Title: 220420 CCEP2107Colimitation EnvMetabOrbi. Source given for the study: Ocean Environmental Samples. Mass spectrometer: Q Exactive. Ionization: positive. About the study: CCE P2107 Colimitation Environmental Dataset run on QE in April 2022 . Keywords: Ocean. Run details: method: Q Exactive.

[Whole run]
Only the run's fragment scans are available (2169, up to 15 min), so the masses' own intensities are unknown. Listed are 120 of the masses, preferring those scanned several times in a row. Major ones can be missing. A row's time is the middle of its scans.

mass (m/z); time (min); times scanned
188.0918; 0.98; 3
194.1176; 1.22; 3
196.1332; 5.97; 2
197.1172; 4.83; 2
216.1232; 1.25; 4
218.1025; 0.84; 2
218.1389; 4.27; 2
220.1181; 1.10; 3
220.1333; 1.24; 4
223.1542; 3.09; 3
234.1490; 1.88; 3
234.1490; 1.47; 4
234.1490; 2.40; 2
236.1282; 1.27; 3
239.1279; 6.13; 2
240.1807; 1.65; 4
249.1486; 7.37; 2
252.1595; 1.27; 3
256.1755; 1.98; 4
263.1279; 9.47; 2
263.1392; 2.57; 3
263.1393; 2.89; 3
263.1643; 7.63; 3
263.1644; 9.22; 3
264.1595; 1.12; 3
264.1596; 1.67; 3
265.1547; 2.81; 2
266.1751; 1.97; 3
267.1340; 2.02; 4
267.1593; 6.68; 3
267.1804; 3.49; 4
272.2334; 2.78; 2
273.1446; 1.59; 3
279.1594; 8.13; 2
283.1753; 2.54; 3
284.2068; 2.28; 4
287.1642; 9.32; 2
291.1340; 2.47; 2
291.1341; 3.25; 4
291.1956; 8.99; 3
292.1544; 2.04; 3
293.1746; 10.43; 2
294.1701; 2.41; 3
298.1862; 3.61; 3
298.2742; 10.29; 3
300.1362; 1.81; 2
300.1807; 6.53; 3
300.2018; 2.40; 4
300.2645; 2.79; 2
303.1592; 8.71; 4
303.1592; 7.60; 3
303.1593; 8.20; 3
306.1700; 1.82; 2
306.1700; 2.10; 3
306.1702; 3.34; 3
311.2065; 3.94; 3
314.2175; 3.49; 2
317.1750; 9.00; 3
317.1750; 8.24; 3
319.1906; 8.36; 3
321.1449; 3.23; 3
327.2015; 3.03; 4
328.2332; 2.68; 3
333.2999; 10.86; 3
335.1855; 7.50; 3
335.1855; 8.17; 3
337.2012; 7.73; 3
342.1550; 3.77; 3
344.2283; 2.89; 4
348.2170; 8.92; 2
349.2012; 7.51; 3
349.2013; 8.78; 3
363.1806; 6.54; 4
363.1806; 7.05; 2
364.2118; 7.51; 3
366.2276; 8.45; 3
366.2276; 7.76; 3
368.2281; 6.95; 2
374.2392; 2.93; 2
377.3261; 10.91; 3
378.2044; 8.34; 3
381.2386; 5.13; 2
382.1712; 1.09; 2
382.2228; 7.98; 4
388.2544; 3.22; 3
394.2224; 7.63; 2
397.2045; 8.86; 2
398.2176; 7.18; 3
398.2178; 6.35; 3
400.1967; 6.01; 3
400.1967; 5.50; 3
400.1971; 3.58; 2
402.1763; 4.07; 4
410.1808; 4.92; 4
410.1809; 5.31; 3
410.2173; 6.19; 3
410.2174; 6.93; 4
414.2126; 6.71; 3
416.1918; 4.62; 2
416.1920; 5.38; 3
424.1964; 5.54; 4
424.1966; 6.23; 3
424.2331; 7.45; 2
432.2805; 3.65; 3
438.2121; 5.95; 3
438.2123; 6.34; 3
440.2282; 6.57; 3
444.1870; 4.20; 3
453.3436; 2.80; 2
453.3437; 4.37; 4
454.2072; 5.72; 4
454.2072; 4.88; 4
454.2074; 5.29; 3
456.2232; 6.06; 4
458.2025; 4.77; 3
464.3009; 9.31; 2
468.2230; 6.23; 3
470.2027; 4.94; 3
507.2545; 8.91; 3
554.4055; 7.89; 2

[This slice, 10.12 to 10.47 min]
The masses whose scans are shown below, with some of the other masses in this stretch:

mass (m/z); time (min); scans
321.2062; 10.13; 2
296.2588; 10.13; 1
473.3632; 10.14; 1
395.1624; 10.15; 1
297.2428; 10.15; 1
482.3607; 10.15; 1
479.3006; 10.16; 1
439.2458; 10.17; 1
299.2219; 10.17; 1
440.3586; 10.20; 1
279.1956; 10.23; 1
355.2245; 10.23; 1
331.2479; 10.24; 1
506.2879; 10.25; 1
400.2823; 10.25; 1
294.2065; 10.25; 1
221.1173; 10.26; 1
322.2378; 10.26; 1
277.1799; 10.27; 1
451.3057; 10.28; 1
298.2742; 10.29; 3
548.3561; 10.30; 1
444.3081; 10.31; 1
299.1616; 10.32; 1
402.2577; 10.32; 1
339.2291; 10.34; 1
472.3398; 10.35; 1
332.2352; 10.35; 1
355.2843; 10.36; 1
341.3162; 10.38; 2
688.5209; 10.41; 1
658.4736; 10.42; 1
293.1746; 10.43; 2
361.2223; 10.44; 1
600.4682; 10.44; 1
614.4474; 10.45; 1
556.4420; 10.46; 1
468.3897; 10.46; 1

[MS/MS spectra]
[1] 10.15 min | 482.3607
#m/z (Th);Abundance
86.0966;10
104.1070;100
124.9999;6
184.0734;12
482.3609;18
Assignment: Probably LPC O-16:0, C24H52NO6P, as [M+H]+.
Fragment ions: 86.0966: C5H12N+; 104.1070: C5H14NO+; 124.9999: C2H6O4P+; 184.0734: C5H15NO4P+; 482.3609: C24H53NO6P+ precursor

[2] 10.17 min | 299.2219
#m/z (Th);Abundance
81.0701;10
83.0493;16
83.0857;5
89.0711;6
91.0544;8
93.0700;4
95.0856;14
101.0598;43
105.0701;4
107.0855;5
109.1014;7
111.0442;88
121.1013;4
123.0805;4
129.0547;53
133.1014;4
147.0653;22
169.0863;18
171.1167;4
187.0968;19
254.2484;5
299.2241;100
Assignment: Formula candidates: C17H31O4+, score 0.81. Top candidate: [M+H]+ of C17H30O4. Under C17H31O4+: fragment formulas: 187.0968 C9H15O4+, 169.0863 C9H13O3+, 147.0653 C6H11O4+, 129.0547 C6H9O3+, 123.0805 C8H11O+, 111.0442 C6H7O2+, 109.1014 C8H13+, 107.0855 C8H11+, 105.0701 C8H9+, 101.0598 C5H9O2+, 95.0856 C7H11+, 93.0700 C7H9+, 91.0544 C7H7+, 83.0857 C6H11+, 83.0493 C5H7O+, 81.0701 C6H9+. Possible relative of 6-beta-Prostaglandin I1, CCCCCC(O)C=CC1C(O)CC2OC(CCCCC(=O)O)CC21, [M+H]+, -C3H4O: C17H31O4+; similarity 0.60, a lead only.

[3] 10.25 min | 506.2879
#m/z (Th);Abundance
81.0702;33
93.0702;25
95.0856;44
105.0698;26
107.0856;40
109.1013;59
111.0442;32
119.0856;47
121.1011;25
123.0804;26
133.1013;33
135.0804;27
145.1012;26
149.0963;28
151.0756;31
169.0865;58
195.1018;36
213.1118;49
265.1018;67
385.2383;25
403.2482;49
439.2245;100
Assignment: Best ion formula, uncertain: C24H45NO8P+. Another ion of the same compound would help confirm this.
Fragment ions: 81.0702: C6H9+; 93.0702: C7H9+; 95.0856: C7H11+; 105.0698: C8H9+; 107.0856: C8H11+; 109.1013: C8H13+; 111.0442: C6H7O2+; 119.0856: C9H11+; 123.0804: C8H11O+; 135.0804: C9H11O+; 149.0963: C10H13O+; 151.0756: C9H11O2+; 169.0865: C9H13O3+; 195.1018: C11H15O3+; 213.1118: C11H17O4+; 385.2383: C20H36NO4P+•; 403.2482: C24H35O5+; 439.2245: C23H36O6P+

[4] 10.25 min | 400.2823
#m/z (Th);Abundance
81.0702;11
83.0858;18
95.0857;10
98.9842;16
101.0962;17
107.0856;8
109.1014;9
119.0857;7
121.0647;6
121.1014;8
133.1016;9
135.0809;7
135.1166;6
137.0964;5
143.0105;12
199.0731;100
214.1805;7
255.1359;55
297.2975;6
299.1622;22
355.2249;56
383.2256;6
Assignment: Best ion formula, uncertain: C18H43NO6P+.
Fragment ions: 81.0702: C6H9+; 83.0858: C6H11+; 95.0857: C7H11+; 98.9842: H4O4P+; 101.0962: C6H13O+; 107.0856: C8H11+; 109.1014: C8H13+; 119.0857: C9H11+; 121.0647: C8H9O+; 135.0809: C9H11O+; 135.1166: C10H15+; 137.0964: C9H13O+; 143.0105: C2H8O5P+; 199.0731: C6H16O5P+; 214.1805: C12H24NO2+; 255.1359: C10H24O5P+; 299.1622: C12H28O6P+; 355.2249: C16H36O6P+ (loss of C2H7N)

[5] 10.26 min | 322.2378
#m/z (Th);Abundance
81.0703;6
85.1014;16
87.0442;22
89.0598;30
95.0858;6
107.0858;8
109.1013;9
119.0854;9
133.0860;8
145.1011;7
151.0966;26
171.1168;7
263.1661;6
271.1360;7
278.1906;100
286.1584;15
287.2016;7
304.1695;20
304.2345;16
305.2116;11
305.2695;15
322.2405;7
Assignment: Ion C19H32NO3+, likely [M+NH4]+ of C19H28O3; structure open. Some main peaks are unassigned, so the spectrum may be mixed.

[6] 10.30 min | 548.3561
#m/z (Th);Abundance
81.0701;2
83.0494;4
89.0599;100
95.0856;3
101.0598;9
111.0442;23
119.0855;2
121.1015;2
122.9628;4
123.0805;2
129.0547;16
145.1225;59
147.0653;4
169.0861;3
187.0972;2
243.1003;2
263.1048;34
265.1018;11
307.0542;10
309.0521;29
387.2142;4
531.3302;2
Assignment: Tentatively tris[2-(2-butoxyethoxy)ethyl] phosphate, CCCCOCCOCCOP(=O)(OCCOCCOCCCC)OCCOCCOCCCC or a related isomer (C24H51O10P, [M+NH4]+).
Ranked candidates for C24H51O10P [M+NH4]+: tris[2-(2-butoxyethoxy)ethyl] phosphate, CCCCOCCOCCOP(=O)(OCCOCCOCCCC)OCCOCCOCCCC 29%; other 71%
Fragment ions: 83.0494: C5H7O+; 89.0599: C4H9O2+; 101.0598: C5H9O2+; 111.0442: C6H7O2+; 129.0547: C6H9O3+; 145.1225: C8H17O2+; 263.1048: C11H20O5P+

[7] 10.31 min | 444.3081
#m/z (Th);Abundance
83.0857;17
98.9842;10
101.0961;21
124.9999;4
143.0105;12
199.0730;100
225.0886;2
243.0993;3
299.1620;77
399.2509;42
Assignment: Ion C20H47NO7P+, likely [M+NH4]+ of C20H43O7P; structure open.
Ranked candidates for C20H43O7P [M+NH4]+: CCCCCCOCCOP(=O)(OCCOCCCC)OCCOCCCC (in silico) 10%; other 90%
Fragment ions: 83.0857: C6H11+; 98.9842: H4O4P+; 101.0961: C6H13O+; 124.9999: C2H6O4P+; 143.0105: C2H8O5P+; 199.0730: C6H16O5P+; 299.1620: C12H28O6P+; 399.2509: C18H40O7P+ (loss of C2H7N)

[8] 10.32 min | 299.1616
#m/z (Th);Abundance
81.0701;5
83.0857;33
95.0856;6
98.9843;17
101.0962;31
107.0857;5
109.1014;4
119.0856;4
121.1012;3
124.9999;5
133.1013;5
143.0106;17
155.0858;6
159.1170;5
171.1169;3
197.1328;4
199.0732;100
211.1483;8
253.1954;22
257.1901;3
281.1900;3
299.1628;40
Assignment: Likely Bis(2-butoxyethyl) hydrogen phosphate, CCCCOCCOP(=O)(O)OCCOCCCC or a close isomer (C12H27O6P, [M+H]+).
Ranked candidates for C12H27O6P [M+H]+: Bis(2-butoxyethyl) hydrogen phosphate, CCCCOCCOP(=O)(O)OCCOCCCC 31%; other 69%
Fragment ions: 81.0701: C6H9+; 83.0857: C6H11+; 95.0856: C7H11+; 98.9843: H4O4P+; 101.0962: C6H13O+; 107.0857: C8H11+; 124.9999: C2H6O4P+; 143.0106: C2H8O5P+; 155.0858: C12H11+; 159.1170: C12H15+; 199.0732: C6H16O5P+; 299.1628: C12H28O6P+ precursor

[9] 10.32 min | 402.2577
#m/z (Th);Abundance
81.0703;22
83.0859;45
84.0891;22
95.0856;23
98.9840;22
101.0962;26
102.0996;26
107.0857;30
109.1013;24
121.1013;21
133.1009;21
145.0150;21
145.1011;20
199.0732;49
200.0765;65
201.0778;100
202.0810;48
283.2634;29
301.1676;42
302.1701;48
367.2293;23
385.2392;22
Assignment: Low-mass fragments fit 109.1013 C8H13+, 107.0857 C8H11+, 101.0962 C6H13O+, 95.0856 C7H11+, 83.0859 C6H11+, 81.0703 C6H9+.

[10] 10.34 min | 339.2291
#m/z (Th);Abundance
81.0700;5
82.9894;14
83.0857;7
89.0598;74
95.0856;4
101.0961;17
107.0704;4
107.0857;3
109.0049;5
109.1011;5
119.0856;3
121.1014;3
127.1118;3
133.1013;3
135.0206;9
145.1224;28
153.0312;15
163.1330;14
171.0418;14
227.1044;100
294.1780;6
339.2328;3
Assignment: Best ion formula, uncertain: C16H36O5P+. Class: Organooxygen compounds.
Fragment ions: 81.0700: C6H9+; 82.9894: H4O3P+; 83.0857: C6H11+; 89.0598: C4H9O2+; 101.0961: C6H13O+; 109.0049: C2H6O3P+; 109.1011: C8H13+; 135.0206: C4H8O3P+; 145.1224: C8H17O2+; 153.0312: C4H10O4P+; 171.0418: C4H12O5P+; 227.1044: C8H20O5P+; 339.2328: C16H36O5P+ precursor

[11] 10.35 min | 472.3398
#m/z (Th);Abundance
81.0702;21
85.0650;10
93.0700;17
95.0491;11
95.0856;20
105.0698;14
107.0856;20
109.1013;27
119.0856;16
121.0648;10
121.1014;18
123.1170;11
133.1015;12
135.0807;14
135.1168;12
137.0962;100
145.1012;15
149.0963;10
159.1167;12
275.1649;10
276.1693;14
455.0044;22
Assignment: Best ion formula, uncertain: C27H47NNaO4+. Another ion of the same compound would help confirm this.
Fragment ions: 81.0702: C6H9+; 85.0650: C5H9O+; 93.0700: C7H9+; 95.0491: C6H7O+; 95.0856: C7H11+; 105.0698: C8H9+; 107.0856: C8H11+; 109.1013: C8H13+; 119.0856: C9H11+; 121.0648: C8H9O+; 123.1170: C9H15+; 135.0807: C9H11O+; 135.1168: C10H15+; 137.0962: C9H13O+; 149.0963: C10H13O+; 159.1167: C12H15+; 275.1649: C17H23O3+

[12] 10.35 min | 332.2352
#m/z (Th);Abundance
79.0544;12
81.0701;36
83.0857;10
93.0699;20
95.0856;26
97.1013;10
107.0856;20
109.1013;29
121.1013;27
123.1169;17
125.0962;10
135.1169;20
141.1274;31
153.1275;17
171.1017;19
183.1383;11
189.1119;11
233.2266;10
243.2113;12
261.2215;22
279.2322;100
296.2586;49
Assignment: Losses from the precursor: HCl to 296.2586. Low-mass fragments fit 153.1275 C10H17O+, 141.1274 C9H17O+, 135.1169 C10H15+, 125.0962 C8H13O+, 123.1169 C9H15+, 109.1013 C8H13+, 107.0856 C8H11+, 97.1013 C7H13+, 95.0856 C7H11+, 93.0699 C7H9+, 83.0857 C6H11+, 81.0701 C6H9+, 79.0544 C6H7+.

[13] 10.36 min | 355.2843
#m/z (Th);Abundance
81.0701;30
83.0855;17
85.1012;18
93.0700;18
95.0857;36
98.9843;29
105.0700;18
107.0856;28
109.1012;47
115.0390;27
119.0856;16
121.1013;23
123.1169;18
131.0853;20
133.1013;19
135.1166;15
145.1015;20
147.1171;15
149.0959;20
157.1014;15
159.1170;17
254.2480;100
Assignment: Ion C21H39O4+, likely [M+H]+ of C21H38O4; structure open.
Ranked candidates for C21H38O4 [M+H]+: Rioprostil, CCCCC(C)(O)CC=CC1C(O)CC(=O)C1CCCCCCCO 16%; other 84%
Fragment ions: 81.0701: C6H9+; 83.0855: C6H11+; 85.1012: C6H13+; 93.0700: C7H9+; 95.0857: C7H11+; 105.0700: C8H9+; 107.0856: C8H11+; 109.1012: C8H13+; 115.0390: C5H7O3+; 119.0856: C9H11+; 123.1169: C9H15+; 131.0853: C10H11+; 135.1166: C10H15+; 147.1171: C11H15+; 149.0959: C10H13O+; 157.1014: C12H13+; 159.1170: C12H15+

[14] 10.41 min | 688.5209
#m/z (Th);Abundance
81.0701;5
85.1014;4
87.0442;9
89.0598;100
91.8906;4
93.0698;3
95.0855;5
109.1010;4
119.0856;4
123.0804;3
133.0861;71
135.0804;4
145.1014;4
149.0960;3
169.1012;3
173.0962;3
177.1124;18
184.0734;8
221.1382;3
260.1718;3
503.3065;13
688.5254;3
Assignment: Ion C34H74NO12+, likely [M+NH4]+ of C34H70O12; structure open.
Ranked candidates for C34H70O12 [M+NH4]+: CCCCCCCCCCCCOCCOCCOCCOCCOCCOCCOCCOCCOCCOCCOCCO 36%; CCCCCCCCCCC(C)OCCOCCOCCOCCOCCOCCOCCOCCOCCOCCOCCO (in silico) 4%; other 60%
Fragment ions: 81.0701: C6H9+; 87.0442: C4H7O2+; 89.0598: C4H9O2+; 95.0855: C7H11+; 177.1124: C8H17O4+; 503.3065: C22H47O12+; 688.5254: C34H74NO12+ precursor

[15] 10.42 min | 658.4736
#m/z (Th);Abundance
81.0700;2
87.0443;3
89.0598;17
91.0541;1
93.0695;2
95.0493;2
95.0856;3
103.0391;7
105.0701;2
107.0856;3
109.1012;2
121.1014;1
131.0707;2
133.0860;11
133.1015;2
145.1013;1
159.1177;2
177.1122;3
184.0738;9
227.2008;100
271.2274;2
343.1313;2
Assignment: Likely CCCCCCCCCCCC(=O)OCCOCCOCCOCCOCCOCCOCCOCCOCCOCCO or a close isomer (C32H64O12, [M+NH4]+).
Fragment ions: 89.0598: C4H9O2+; 103.0391: C4H7O3+; 227.2008: C14H27O2+

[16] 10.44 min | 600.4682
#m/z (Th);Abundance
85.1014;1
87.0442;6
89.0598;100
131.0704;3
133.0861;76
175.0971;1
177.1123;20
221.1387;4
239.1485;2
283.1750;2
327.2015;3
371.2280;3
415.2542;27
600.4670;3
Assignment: Likely Polidocanol, CCCCCCCCCCCCOCCOCCOCCOCCOCCOCCOCCOCCOCCO or a close isomer (C30H62O10, [M+NH4]+).
Fragment ions: 87.0442: C4H7O2+; 89.0598: C4H9O2+; 177.1123: C8H17O4+; 221.1387: C10H21O5+; 415.2542: C18H39O10+; 600.4670: C30H66NO10+ precursor

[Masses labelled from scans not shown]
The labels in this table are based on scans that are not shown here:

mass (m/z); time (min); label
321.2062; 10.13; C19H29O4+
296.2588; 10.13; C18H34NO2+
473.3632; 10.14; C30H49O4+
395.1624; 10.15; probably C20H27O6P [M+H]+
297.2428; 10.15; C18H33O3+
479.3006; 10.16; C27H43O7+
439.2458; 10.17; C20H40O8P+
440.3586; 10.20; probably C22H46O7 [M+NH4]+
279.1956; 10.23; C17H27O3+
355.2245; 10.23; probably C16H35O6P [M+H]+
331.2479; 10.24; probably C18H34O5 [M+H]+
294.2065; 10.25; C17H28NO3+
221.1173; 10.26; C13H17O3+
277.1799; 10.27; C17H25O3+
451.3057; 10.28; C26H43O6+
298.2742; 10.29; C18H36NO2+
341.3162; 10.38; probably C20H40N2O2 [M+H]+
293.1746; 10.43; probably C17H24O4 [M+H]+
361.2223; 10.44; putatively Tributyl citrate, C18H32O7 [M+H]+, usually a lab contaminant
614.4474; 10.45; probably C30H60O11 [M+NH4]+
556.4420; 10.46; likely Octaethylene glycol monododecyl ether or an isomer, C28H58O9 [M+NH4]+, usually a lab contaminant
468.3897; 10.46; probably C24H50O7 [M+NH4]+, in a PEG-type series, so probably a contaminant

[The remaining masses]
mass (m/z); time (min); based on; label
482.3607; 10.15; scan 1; likely LPC O-16:0, C24H52NO6P [M+H]+
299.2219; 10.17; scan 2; unlabelled
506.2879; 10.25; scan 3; tentatively C24H45NO8P+
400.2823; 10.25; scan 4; tentatively C18H43NO6P+
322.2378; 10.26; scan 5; probably C19H28O3 [M+NH4]+ (the spectrum may be mixed)
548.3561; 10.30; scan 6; tentatively tris[2-(2-butoxyethoxy)ethyl] phosphate or an isomer, C24H51O10P [M+NH4]+, usually a lab contaminant
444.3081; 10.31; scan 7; probably C20H43O7P [M+NH4]+
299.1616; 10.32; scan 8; likely Bis(2-butoxyethyl) hydrogen phosphate or an isomer, C12H27O6P [M+H]+, usually a lab contaminant
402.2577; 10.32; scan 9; unlabelled
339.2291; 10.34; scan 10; tentatively C16H36O5P+
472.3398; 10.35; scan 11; tentatively C27H47NNaO4+
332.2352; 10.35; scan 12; unlabelled
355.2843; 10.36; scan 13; probably C21H38O4 [M+H]+
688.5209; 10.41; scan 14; probably C34H70O12 [M+NH4]+, in a PEG-type series, so probably a contaminant
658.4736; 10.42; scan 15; likely CCCCCCCCCCCC(=O)OCCOCCOCCOCCOCCOCCOCCOCCOCCOCCO or an isomer, C32H64O12 [M+NH4]+, usually a lab contaminant
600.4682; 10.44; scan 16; likely Polidocanol or an isomer, C30H62O10 [M+NH4]+, usually a lab contaminant